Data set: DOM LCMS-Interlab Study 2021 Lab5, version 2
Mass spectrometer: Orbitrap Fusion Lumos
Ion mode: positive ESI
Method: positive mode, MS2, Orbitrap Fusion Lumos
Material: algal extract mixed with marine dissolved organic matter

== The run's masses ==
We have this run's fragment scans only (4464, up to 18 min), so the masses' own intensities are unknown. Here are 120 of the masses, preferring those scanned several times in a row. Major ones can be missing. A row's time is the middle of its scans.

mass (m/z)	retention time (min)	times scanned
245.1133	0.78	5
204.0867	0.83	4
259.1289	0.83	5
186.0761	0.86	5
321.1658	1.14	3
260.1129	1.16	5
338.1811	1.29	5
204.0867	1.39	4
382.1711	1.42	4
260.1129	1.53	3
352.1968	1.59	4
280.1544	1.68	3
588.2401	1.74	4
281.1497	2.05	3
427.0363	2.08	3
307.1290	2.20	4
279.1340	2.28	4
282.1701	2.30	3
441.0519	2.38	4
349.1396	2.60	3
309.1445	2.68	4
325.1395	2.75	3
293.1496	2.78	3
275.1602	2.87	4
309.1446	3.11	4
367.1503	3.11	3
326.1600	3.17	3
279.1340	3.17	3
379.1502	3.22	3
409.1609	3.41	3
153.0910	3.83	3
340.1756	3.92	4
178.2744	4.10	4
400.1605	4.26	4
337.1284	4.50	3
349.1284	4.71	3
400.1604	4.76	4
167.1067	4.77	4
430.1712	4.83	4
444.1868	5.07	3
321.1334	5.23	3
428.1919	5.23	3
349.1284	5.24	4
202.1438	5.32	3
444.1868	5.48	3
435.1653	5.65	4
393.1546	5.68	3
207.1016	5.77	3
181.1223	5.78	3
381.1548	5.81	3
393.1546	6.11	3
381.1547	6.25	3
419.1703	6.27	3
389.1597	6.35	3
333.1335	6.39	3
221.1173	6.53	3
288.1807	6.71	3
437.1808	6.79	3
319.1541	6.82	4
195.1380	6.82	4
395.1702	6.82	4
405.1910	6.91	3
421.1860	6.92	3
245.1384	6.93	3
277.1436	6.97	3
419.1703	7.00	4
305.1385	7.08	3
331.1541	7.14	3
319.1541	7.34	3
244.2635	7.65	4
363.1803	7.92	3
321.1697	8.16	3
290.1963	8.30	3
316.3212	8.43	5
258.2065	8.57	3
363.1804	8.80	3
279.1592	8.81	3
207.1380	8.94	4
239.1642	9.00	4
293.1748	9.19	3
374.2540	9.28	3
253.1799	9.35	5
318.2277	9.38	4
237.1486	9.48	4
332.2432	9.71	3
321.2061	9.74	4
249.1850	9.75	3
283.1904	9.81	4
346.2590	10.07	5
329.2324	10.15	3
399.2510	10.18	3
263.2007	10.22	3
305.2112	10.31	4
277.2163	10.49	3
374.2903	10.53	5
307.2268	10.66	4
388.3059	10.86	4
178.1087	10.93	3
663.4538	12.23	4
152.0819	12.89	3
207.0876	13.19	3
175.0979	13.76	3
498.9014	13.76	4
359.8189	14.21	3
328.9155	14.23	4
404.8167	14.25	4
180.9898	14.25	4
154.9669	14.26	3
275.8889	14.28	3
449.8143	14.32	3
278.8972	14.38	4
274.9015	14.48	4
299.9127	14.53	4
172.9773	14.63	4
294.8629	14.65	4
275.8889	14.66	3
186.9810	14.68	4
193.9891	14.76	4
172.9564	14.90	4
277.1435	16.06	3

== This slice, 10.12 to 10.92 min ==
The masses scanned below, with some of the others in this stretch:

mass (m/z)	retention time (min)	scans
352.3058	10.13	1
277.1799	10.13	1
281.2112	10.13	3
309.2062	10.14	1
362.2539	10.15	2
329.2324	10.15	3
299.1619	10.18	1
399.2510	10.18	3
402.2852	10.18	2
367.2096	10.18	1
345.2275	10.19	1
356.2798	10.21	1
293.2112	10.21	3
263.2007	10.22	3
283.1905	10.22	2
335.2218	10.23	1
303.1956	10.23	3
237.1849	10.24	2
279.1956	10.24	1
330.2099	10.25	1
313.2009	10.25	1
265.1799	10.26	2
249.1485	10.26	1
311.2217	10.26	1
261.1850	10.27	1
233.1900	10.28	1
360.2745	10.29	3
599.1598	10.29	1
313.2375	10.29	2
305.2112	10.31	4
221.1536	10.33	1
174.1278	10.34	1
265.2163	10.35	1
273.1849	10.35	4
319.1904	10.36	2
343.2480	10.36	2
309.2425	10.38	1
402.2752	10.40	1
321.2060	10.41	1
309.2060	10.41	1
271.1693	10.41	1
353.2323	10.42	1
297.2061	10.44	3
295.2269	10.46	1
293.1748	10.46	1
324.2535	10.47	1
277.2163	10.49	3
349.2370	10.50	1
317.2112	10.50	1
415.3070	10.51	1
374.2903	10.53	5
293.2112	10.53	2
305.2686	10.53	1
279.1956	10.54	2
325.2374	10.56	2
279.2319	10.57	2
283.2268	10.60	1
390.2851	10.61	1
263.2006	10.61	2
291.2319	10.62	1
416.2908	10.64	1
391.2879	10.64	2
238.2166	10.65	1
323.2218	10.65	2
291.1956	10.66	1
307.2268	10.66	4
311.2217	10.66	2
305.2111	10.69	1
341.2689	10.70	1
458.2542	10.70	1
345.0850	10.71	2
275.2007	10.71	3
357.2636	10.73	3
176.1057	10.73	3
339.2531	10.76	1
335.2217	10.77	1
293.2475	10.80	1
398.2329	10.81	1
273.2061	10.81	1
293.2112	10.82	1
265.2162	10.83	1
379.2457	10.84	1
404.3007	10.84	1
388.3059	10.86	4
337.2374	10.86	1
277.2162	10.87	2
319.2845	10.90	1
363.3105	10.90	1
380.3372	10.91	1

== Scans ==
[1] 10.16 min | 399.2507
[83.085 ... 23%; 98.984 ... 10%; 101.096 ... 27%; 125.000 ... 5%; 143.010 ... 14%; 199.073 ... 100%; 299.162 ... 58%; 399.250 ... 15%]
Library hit: Tri(butoxyethyl)phosphate; C18H39O7P; [M+H]+; CCCCOCCOP(=O)(OCCOCCCC)OCCOCCCC. Class: Organic phosphoric acids and derivatives.
Annotated peaks: 83.085 = C6H11+ | 98.984 = H4O4P+ | 101.096 = C6H13O+ from *CCOCCCC | 125.000 = C2H6O4P+ | 143.010 = C2H8O5P+ | 199.073 = C6H16O5P+ | 299.162 = C12H28O6P+ from *OP(=O)(OCCOCCCC)OCCOCCCC | 399.250 = precursor

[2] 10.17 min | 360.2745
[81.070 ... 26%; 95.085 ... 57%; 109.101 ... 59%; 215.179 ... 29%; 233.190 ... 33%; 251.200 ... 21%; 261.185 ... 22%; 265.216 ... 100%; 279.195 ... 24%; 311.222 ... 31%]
Composition C19H38NO5+; not identified further. Estimated probability 0.99.
Annotated peaks: 81.070 = C6H9+ | 95.085 = C7H11+ | 109.101 = C8H13+ | 215.179 = C16H23+ | 233.190 = C16H25O+ | 251.200 = C16H27O2+ | 261.185 = C17H25O2+ | 265.216 = C17H29O2+ | 279.195 = C17H27O3+ | 311.222 = C18H31O4+

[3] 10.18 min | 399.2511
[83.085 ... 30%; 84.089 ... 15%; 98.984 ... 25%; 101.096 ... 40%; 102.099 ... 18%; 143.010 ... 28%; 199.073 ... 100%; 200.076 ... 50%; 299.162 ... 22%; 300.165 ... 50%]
[M+H]+ of C18H39O7P, probably Tri(butoxyethyl)phosphate, CCCCOCCOP(=O)(OCCOCCCC)OCCOCCCC. Estimated probability 0.86. Class: Organic phosphoric acids and derivatives.
Ranked candidates for C18H39O7P [M+H]+: Tri(butoxyethyl)phosphate, CCCCOCCOP(=O)(OCCOCCCC)OCCOCCCC, p=0.86 | tris[2-(2-methylpropoxy)ethyl] phosphate, CC(C)COCCOP(=O)(OCCOCC(C)C)OCCOCC(C)C, p=0.03 | something else, p=0.11
Annotated peaks: 83.085 = C6H11+ | 98.984 = H4O4P+ | 101.096 = C6H13O+ from *CCOCCCC | 143.010 = C2H8O5P+ | 199.073 = C6H16O5P+ | 299.162 = C12H28O6P+ from *OP(=O)(OCCOCCCC)OCCOCCCC

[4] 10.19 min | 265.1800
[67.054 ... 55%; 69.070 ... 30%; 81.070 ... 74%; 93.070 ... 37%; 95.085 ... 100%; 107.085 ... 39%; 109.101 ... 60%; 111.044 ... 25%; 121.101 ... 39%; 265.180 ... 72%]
Composition C16H25O3+; not identified further. Estimated probability 1.00.
Annotated peaks: 67.054 = C5H7+ | 69.070 = C5H9+ | 81.070 = C6H9+ | 93.070 = C7H9+ | 95.085 = C7H11+ | 107.085 = C8H11+ | 109.101 = C8H13+ | 111.044 = C6H7O2+ | 121.101 = C9H13+ | 265.180 = precursor

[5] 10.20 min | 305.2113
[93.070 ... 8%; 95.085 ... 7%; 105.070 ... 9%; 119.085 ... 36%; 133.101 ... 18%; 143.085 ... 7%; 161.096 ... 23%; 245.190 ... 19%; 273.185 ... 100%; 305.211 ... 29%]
Composition C19H29O3+; not identified further. Estimated probability 1.00.
Annotated peaks: 93.070 = C7H9+ | 95.085 = C7H11+ | 105.070 = C8H9+ | 119.085 = C9H11+ | 133.101 = C10H13+ | 143.085 = C11H11+ | 161.096 = C11H13O+ | 245.190 = C17H25O+ | 273.185 = C18H25O2+ | 305.211 = precursor

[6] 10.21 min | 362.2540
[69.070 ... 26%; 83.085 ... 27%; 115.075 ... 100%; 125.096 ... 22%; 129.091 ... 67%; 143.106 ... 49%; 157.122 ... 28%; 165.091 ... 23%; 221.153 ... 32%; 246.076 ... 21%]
C18H36NO6+; most likely C18H32O6 as [M+NH4]+. No structure assigned. Estimated probability 0.95. Class: Fatty Acyls.
Annotated peaks: 69.070 = C5H9+ | 83.085 = C6H11+ | 115.075 = C6H11O2+ | 125.096 = C8H13O+ | 129.091 = C7H13O2+ | 143.106 = C8H15O2+ | 157.122 = C9H17O2+ | 165.091 = C10H13O2+

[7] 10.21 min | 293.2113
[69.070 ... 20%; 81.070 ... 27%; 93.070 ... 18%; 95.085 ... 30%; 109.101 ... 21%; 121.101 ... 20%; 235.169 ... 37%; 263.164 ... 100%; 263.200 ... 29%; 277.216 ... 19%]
Composition C18H29O3+; not identified further. Estimated probability 1.00.
Annotated peaks: 69.070 = C5H9+ | 81.070 = C6H9+ | 93.070 = C7H9+ | 95.085 = C7H11+ | 109.101 = C8H13+ | 121.101 = C9H13+ | 235.169 = C15H23O2+ | 263.164 = C16H23O3+ | 263.200 = C17H27O2+

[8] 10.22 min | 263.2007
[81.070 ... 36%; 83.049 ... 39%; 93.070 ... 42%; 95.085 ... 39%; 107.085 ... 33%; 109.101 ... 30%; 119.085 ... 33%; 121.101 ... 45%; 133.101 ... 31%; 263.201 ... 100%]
Composition C17H27O2+; not identified further. Estimated probability 1.00.
Annotated peaks: 81.070 = C6H9+ | 83.049 = C5H7O+ | 93.070 = C7H9+ | 95.085 = C7H11+ | 107.085 = C8H11+ | 109.101 = C8H13+ | 119.085 = C9H11+ | 121.101 = C9H13+ | 133.101 = C10H13+ | 263.201 = precursor

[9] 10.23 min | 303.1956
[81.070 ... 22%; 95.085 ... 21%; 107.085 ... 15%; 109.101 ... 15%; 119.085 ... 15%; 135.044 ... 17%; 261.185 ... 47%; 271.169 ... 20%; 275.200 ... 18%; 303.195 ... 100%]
Composition C19H27O3+; not identified further. Estimated probability 1.00.
Annotated peaks: 81.070 = C6H9+ | 95.085 = C7H11+ | 107.085 = C8H11+ | 109.101 = C8H13+ | 119.085 = C9H11+ | 135.044 = C8H7O2+ | 261.185 = C17H25O2+ | 271.169 = C18H23O2+ | 275.200 = C18H27O2+ | 303.195 = precursor

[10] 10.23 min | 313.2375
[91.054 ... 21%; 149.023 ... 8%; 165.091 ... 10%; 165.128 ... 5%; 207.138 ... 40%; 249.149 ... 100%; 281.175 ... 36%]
Composition C18H33O4+; not identified further. This scan alone may not settle the call. Some main peaks are unassigned, so the spectrum may be mixed.

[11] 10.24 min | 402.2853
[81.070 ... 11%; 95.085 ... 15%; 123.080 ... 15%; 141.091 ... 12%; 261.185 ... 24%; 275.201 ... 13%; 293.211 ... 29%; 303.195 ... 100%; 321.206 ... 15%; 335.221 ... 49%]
C21H40NO6+; most likely C21H36O6 as [M+NH4]+. No structure assigned. Estimated probability 0.95.
Annotated peaks: 81.070 = C6H9+ | 95.085 = C7H11+ | 123.080 = C8H11O+ | 141.091 = C8H13O2+ | 275.201 = C18H27O2+ | 293.211 = C18H29O3+ | 303.195 = C19H27O3+ | 321.206 = C19H29O4+ | 335.221 = C20H31O4+

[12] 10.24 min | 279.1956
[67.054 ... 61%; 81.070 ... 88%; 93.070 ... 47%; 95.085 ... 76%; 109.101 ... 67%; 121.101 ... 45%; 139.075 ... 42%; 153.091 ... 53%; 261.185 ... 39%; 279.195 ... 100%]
Composition C17H27O3+; not identified further. Estimated probability 1.00.
Annotated peaks: 67.054 = C5H7+ | 81.070 = C6H9+ | 93.070 = C7H9+ | 95.085 = C7H11+ | 109.101 = C8H13+ | 121.101 = C9H13+ | 139.075 = C8H11O2+ | 153.091 = C9H13O2+ | 261.185 = C17H25O2+ | 279.195 = precursor

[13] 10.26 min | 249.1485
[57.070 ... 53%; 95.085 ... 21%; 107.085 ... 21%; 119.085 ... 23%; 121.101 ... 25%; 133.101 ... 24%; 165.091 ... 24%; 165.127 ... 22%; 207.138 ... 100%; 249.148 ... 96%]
Composition C15H21O3+; not identified further. Estimated probability 1.00.
Annotated peaks: 57.070 = C4H9+ | 95.085 = C7H11+ | 107.085 = C8H11+ | 119.085 = C9H11+ | 121.101 = C9H13+ | 133.101 = C10H13+ | 165.091 = C10H13O2+ | 165.127 = C11H17O+ | 207.138 = C13H19O2+ | 249.148 = precursor

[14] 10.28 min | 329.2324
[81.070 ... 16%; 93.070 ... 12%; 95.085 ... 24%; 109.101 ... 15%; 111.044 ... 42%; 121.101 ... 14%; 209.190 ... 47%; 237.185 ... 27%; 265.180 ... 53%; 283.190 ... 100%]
C18H33O5+; most likely C18H32O5 as [M+H]+. No structure assigned. Estimated probability 0.87.
Annotated peaks: 81.070 = C6H9+ | 93.070 = C7H9+ | 95.085 = C7H11+ | 109.101 = C8H13+ | 111.044 = C6H7O2+ | 121.101 = C9H13+ | 209.190 = C14H25O+ | 237.185 = C15H25O2+ | 265.180 = C16H25O3+ | 283.190 = C16H27O4+

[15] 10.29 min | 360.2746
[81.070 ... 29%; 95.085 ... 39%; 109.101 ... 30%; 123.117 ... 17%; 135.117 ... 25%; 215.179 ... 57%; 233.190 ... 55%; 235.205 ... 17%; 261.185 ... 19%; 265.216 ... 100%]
Composition C19H38NO5+; not identified further. Estimated probability 0.99.
Annotated peaks: 81.070 = C6H9+ | 95.085 = C7H11+ | 109.101 = C8H13+ | 123.117 = C9H15+ | 135.117 = C10H15+ | 215.179 = C16H23+ | 233.190 = C16H25O+ | 235.205 = C16H27O+ | 261.185 = C17H25O2+ | 265.216 = C17H29O2+

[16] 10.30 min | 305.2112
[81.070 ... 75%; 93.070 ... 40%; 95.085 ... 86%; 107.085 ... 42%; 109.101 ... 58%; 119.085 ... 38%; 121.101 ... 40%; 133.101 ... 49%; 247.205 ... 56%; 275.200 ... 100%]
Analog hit: FA 18:2;O3 | [M+H-2H2O]+ | delta +12.0000 | +C. Ion formula C19H29O3+. The formula is firmer than the structure.
Annotated peaks: 81.070 = C6H9+ | 93.070 = C7H9+ | 95.085 = C7H11+ | 107.085 = C8H11+ | 109.101 = C8H13+ | 119.085 = C9H11+ | 121.101 = C9H13+ | 133.101 = C10H13+ | 247.205 = C17H27O+ | 275.200 = C18H27O2+

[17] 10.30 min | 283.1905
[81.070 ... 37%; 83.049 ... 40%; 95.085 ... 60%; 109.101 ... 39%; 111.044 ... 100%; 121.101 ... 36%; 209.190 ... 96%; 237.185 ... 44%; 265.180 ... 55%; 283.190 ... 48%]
Composition C16H27O4+; not identified further. Estimated probability 1.00.
Annotated peaks: 81.070 = C6H9+ | 83.049 = C5H7O+ | 95.085 = C7H11+ | 109.101 = C8H13+ | 111.044 = C6H7O2+ | 121.101 = C9H13+ | 209.190 = C14H25O+ | 237.185 = C15H25O2+ | 265.180 = C16H25O3+ | 283.190 = precursor

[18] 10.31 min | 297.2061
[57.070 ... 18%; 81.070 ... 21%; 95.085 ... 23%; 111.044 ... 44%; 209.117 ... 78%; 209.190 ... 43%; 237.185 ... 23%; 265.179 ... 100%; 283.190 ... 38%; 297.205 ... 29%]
C17H29O4+; most likely C17H28O4 as [M+H]+. No structure assigned. Estimated probability 0.85.
Annotated peaks: 57.070 = C4H9+ | 81.070 = C6H9+ | 95.085 = C7H11+ | 111.044 = C6H7O2+ | 209.117 = C12H17O3+ | 209.190 = C14H25O+ | 237.185 = C15H25O2+ | 265.179 = C16H25O3+ | 283.190 = C16H27O4+ | 297.205 = precursor

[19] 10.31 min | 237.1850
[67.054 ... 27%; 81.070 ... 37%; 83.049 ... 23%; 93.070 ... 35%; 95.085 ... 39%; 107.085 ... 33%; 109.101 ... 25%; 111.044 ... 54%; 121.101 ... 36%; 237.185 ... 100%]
Composition C15H25O2+; not identified further. Estimated probability 1.00.
Annotated peaks: 67.054 = C5H7+ | 81.070 = C6H9+ | 83.049 = C5H7O+ | 93.070 = C7H9+ | 95.085 = C7H11+ | 107.085 = C8H11+ | 109.101 = C8H13+ | 111.044 = C6H7O2+ | 121.101 = C9H13+ | 237.185 = precursor

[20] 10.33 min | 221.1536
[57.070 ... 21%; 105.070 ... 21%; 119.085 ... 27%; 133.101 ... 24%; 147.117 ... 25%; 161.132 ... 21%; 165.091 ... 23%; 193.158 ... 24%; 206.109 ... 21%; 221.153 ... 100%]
Composition C14H21O2+; not identified further. Estimated probability 1.00.
Annotated peaks: 57.070 = C4H9+ | 105.070 = C8H9+ | 119.085 = C9H11+ | 133.101 = C10H13+ | 147.117 = C11H15+ | 161.132 = C12H17+ | 165.091 = C10H13O2+ | 193.158 = C13H21O+ | 221.153 = precursor

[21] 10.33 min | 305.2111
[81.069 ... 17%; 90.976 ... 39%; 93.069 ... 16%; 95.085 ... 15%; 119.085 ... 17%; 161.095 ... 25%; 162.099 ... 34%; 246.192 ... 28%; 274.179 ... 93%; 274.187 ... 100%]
Composition C19H29O3+; not identified further. This scan alone may not settle the call. Some main peaks are unassigned, so the spectrum may be mixed.

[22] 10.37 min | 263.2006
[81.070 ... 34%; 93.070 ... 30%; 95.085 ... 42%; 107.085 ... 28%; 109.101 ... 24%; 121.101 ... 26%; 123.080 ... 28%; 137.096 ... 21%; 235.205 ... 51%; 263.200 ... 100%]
Composition C17H27O2+; not identified further. Estimated probability 1.00.
Annotated peaks: 81.070 = C6H9+ | 93.070 = C7H9+ | 95.085 = C7H11+ | 107.085 = C8H11+ | 109.101 = C8H13+ | 121.101 = C9H13+ | 123.080 = C8H11O+ | 137.096 = C9H13O+ | 235.205 = C16H27O+ | 263.200 = precursor

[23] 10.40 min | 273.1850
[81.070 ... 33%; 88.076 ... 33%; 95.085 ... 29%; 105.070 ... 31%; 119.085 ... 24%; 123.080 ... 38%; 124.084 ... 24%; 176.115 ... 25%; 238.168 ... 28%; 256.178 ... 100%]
Tentative composition C18H25O2+. Some main peaks are unassigned, so the spectrum may be mixed.

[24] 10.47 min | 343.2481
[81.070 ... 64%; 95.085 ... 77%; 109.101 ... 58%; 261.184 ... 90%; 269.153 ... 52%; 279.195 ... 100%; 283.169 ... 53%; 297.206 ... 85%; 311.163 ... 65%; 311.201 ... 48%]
C19H35O5+; most likely C19H34O5 as [M+H]+. No structure assigned. Estimated probability 0.88.
Annotated peaks: 81.070 = C6H9+ | 95.085 = C7H11+ | 109.101 = C8H13+ | 261.184 = C17H25O2+ | 279.195 = C17H27O3+ | 297.206 = C17H29O4+

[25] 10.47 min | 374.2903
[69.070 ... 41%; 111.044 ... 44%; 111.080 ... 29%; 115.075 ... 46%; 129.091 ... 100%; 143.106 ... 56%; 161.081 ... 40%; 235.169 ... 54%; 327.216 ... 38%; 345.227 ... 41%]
Tentative composition C20H40NO5+. Estimated probability 0.58.
Annotated peaks: 69.070 = C5H9+ | 111.044 = C6H7O2+ | 111.080 = C7H11O+ | 115.075 = C6H11O2+ | 129.091 = C7H13O2+ | 143.106 = C8H15O2+ | 161.081 = C7H13O4+

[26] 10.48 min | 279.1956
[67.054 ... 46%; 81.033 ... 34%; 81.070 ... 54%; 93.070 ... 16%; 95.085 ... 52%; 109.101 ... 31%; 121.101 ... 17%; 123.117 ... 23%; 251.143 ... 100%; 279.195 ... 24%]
Composition C17H27O3+; not identified further. Estimated probability 0.99.
Annotated peaks: 67.054 = C5H7+ | 81.033 = C5H5O+ | 81.070 = C6H9+ | 93.070 = C7H9+ | 95.085 = C7H11+ | 109.101 = C8H13+ | 121.101 = C9H13+ | 123.117 = C9H15+ | 279.195 = precursor

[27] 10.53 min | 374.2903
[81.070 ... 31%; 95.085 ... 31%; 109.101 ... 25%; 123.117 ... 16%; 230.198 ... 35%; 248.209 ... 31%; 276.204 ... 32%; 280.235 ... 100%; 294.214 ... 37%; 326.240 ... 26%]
C20H40NO5+; most likely C20H36O5 as [M+NH4]+. No structure assigned. Some main peaks are unassigned, so the spectrum may be mixed.

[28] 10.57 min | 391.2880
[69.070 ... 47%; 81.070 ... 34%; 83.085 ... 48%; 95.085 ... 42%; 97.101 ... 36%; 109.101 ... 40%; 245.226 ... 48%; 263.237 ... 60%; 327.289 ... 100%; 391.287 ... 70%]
C20H40NO6+; most likely C20H36O6 as [M+NH4]+. No structure assigned. What was isolated is the M+1 isotope of that ion. Estimated probability 0.74.

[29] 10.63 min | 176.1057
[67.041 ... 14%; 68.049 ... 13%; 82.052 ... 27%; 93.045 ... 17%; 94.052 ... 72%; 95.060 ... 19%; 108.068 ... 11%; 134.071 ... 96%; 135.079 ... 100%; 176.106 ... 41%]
By mass alone: 134.071 C7H8N3+, 68.049 C4H6N+.

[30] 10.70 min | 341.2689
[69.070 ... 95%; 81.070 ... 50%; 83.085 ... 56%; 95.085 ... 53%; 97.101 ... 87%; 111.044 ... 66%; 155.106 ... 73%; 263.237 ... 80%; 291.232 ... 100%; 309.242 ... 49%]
C20H37O4+; most likely C20H36O4 as [M+H]+. No structure assigned. Estimated probability 0.85.
Annotated peaks: 69.070 = C5H9+ | 81.070 = C6H9+ | 83.085 = C6H11+ | 95.085 = C7H11+ | 97.101 = C7H13+ | 111.044 = C6H7O2+ | 155.106 = C9H15O2+ | 263.237 = C18H31O+ | 291.232 = C19H31O2+ | 309.242 = C19H33O3+

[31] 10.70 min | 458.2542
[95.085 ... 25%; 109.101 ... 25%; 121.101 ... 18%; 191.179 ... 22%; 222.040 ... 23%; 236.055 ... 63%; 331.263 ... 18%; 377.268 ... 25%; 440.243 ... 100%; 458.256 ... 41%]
Composition C26H36NO6+; not identified further. Estimated probability 0.99.
Annotated peaks: 95.085 = C7H11+ | 109.101 = C8H13+ | 121.101 = C9H13+ | 191.179 = C14H23+ | 222.040 = C10H8NO5+ | 236.055 = C11H10NO5+ | 440.243 = C26H34NO5+ | 458.256 = precursor

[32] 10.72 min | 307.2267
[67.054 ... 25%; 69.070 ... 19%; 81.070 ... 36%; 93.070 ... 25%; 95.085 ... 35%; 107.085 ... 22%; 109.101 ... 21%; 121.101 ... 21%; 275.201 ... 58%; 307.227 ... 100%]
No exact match. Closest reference: FA 18:3;O2 ([M+H-H2O]+ 293.2111), shifted by +14.0157 (+CH2). That gives C19H31O3+. Probably one more CH2 (methylated form or homolog); the site is not known. The scaffold is a hypothesis.
Annotated peaks: 67.054 = C5H7+ | 69.070 = C5H9+ | 81.070 = C6H9+ | 93.070 = C7H9+ | 95.085 = C7H11+ | 107.085 = C8H11+ | 109.101 = C8H13+ | 121.101 = C9H13+ | 275.201 = C18H27O2+ | 307.227 = precursor

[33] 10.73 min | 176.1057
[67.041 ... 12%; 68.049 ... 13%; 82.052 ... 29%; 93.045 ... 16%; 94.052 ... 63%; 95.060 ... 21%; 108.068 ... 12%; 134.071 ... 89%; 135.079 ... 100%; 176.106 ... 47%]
By mass alone: 134.071 C7H8N3+, 68.049 C4H6N+.

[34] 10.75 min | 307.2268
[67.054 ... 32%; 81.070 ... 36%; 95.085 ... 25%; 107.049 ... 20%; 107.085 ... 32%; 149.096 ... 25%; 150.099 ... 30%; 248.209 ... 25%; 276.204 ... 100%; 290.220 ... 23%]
Composition C19H31O3+; not identified further. Some main peaks are unassigned, so the spectrum may be mixed.

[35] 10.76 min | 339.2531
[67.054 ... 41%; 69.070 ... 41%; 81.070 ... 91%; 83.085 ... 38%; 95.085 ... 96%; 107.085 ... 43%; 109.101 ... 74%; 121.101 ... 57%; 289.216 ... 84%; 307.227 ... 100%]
Composition C20H35O4+; not identified further. Estimated probability 1.00.
Annotated peaks: 67.054 = C5H7+ | 69.070 = C5H9+ | 81.070 = C6H9+ | 83.085 = C6H11+ | 95.085 = C7H11+ | 107.085 = C8H11+ | 109.101 = C8H13+ | 121.101 = C9H13+ | 289.216 = C19H29O2+ | 307.227 = C19H31O3+

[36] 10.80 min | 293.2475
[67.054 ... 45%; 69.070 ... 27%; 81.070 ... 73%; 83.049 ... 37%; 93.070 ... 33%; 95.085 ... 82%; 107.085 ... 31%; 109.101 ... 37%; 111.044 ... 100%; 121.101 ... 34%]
C19H33O2+; most likely C19H32O2 as [M+H]+. No structure assigned. Estimated probability 0.76.
Annotated peaks: 67.054 = C5H7+ | 69.070 = C5H9+ | 81.070 = C6H9+ | 83.049 = C5H7O+ | 93.070 = C7H9+ | 95.085 = C7H11+ | 107.085 = C8H11+ | 109.101 = C8H13+ | 111.044 = C6H7O2+ | 121.101 = C9H13+

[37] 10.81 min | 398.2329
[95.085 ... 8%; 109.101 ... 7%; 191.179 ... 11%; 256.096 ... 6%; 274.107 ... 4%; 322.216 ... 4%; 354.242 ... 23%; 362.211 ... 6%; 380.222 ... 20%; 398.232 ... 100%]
Composition C24H32NO4+; not identified further. Estimated probability 0.99.
Annotated peaks: 95.085 = C7H11+ | 109.101 = C8H13+ | 191.179 = C14H23+ | 256.096 = C15H14NO3+ | 274.107 = C15H16NO4+ | 322.216 = C22H28NO+ | 354.242 = C23H32NO2+ | 362.211 = C24H28NO2+ | 380.222 = C24H30NO3+ | 398.232 = precursor

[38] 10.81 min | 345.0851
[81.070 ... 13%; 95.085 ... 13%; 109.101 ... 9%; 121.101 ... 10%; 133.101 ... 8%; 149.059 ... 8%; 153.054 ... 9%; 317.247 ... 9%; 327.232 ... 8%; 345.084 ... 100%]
By mass alone: 153.054 C8H9O3+, 133.101 C10H13+, 121.101 C9H13+, 109.101 C8H13+, 95.085 C7H11+, 81.070 C6H9+. Formula candidates: C14H18ClN2O6+ 0.19.

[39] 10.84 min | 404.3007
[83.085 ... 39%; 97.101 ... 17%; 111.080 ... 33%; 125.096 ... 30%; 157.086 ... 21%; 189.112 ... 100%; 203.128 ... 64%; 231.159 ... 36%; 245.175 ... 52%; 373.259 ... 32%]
C21H42NO6+; most likely C21H38O6 as [M+NH4]+. No structure assigned. Estimated probability 0.90.
Annotated peaks: 83.085 = C6H11+ | 97.101 = C7H13+ | 111.080 = C7H11O+ | 125.096 = C8H13O+ | 157.086 = C8H13O3+ | 189.112 = C9H17O4+ | 203.128 = C10H19O4+ | 231.159 = C12H23O4+ | 245.175 = C13H25O4+

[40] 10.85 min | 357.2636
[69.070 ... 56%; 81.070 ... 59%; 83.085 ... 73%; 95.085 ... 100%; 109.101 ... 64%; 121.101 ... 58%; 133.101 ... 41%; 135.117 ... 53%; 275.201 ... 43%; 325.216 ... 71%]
C20H37O5+; most likely C20H36O5 as [M+H]+. No structure assigned. Estimated probability 0.86.
Annotated peaks: 69.070 = C5H9+ | 81.070 = C6H9+ | 83.085 = C6H11+ | 95.085 = C7H11+ | 109.101 = C8H13+ | 121.101 = C9H13+ | 133.101 = C10H13+ | 135.117 = C10H15+ | 275.201 = C18H27O2+

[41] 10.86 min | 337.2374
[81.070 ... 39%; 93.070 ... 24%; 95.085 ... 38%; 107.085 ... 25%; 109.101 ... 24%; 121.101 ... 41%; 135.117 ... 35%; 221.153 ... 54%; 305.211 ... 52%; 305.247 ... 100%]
C20H33O4+; most likely C20H32O4 as [M+H]+. No structure assigned. Estimated probability 0.75.
Annotated peaks: 81.070 = C6H9+ | 93.070 = C7H9+ | 95.085 = C7H11+ | 107.085 = C8H11+ | 109.101 = C8H13+ | 121.101 = C9H13+ | 135.117 = C10H15+ | 221.153 = C14H21O2+ | 305.211 = C19H29O3+

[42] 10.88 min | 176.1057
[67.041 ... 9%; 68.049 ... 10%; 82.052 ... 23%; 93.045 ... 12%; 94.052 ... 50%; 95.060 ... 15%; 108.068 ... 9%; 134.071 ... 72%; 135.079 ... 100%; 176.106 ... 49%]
By mass alone: 134.071 C7H8N3+, 68.049 C4H6N+.

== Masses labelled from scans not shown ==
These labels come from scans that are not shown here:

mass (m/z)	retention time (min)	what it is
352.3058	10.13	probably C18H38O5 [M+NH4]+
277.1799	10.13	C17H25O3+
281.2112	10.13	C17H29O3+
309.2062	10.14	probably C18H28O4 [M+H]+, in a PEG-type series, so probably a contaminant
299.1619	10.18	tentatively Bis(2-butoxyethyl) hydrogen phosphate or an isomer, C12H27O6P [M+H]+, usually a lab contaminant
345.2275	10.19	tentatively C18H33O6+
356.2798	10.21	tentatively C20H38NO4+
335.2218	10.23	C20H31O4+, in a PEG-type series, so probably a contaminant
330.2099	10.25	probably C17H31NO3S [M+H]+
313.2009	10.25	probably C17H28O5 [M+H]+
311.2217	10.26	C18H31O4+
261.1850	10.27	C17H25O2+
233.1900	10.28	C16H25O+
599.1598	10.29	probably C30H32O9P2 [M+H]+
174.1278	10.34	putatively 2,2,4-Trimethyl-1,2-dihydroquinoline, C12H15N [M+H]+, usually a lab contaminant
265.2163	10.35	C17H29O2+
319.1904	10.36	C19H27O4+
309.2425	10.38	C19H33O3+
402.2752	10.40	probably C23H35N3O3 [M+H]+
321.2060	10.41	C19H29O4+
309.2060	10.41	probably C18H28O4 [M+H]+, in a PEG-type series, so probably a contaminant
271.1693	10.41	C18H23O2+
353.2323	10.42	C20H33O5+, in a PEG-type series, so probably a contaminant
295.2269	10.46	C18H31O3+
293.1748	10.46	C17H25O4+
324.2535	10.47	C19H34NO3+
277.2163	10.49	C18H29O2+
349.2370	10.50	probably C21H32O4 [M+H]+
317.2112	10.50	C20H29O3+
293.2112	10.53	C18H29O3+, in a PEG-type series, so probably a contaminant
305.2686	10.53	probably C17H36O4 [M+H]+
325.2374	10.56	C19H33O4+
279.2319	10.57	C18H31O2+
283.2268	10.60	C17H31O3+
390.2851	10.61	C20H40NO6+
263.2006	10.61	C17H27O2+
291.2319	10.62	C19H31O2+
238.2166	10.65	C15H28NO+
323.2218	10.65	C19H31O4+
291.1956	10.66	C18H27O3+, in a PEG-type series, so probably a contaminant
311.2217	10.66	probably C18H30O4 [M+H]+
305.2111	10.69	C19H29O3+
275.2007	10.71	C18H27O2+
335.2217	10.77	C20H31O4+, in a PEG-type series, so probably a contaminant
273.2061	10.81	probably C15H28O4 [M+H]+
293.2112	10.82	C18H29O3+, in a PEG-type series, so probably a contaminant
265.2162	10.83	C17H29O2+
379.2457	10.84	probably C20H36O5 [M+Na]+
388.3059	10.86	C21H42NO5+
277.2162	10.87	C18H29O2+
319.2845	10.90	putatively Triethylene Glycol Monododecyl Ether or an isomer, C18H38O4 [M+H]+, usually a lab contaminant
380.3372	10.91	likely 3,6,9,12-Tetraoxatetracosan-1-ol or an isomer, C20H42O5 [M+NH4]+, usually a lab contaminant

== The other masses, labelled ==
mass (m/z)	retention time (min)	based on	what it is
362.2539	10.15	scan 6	probably C18H32O6 [M+NH4]+
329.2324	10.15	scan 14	probably C18H32O5 [M+H]+
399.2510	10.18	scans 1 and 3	putatively Tri(butoxyethyl)phosphate, C18H39O7P [M+H]+, usually a lab contaminant
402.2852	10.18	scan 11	probably C21H36O6 [M+NH4]+
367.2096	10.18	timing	probably [M+Na]+ of the molecule that gives 362.2539 (C18H32O6)
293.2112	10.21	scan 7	C18H29O3+, in a PEG-type series, so probably a contaminant
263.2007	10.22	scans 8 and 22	C17H27O2+
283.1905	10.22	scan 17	C16H27O4+
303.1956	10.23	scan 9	C19H27O3+
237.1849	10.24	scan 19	C15H25O2+
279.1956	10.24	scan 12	C17H27O3+
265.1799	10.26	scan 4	C16H25O3+, in a PEG-type series, so probably a contaminant
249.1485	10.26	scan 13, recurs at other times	C15H21O3+ (perhaps background, or a peak's tail)
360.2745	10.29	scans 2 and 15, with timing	probably [M+NH4]+ of the molecule that gives 343.2480 (C19H34O5)
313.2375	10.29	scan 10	probably C18H33O4+ (the spectrum may be mixed)
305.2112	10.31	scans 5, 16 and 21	C19H29O3+
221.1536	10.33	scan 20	C14H21O2+, in a PEG-type series, so probably a contaminant
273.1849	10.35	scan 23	tentatively C18H25O2+ (the spectrum may be mixed)
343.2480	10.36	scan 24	probably C19H34O5 [M+H]+
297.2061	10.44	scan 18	probably C17H28O4 [M+H]+
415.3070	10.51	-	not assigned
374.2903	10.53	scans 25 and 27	probably C20H36O5 [M+NH4]+ (the spectrum may be mixed)
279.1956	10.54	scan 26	C17H27O3+
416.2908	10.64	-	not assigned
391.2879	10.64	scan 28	perhaps an isotope peak of C20H40NO6+
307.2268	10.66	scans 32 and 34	C19H31O3+
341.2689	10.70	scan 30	probably C20H36O4 [M+H]+
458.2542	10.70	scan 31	C26H36NO6+
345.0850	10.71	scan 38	not assigned
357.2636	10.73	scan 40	probably C20H36O5 [M+H]+
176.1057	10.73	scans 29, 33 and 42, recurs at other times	not assigned (perhaps background, or a peak's tail)
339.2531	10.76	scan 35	C20H35O4+
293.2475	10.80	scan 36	probably C19H32O2 [M+H]+
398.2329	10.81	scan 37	C24H32NO4+
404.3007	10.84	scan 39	probably C21H38O6 [M+NH4]+
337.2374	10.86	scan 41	probably C20H32O4 [M+H]+, in a PEG-type series, so probably a contaminant
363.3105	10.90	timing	probably [M+H]+ of the molecule that gives 380.3372 (likely 3,6,9,12-Tetraoxatetracosan-1-ol or an isomer), usually a lab contaminant

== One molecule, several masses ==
- At 10.15 min, 2 masses probably come from one molecule, C18H32O6: 362.2539 [M+NH4]+ and 367.2096 [M+Na]+.
- At 10.36 min, 2 masses probably come from one molecule, C19H34O5: 343.2480 [M+H]+ and 360.2745 [M+NH4]+.
- At 10.91 min, 2 masses probably come from one molecule, likely 3,6,9,12-Tetraoxatetracosan-1-ol or an isomer (C20H42O5), usually a lab contaminant: 380.3372 [M+NH4]+ and 363.3105 [M+H]+.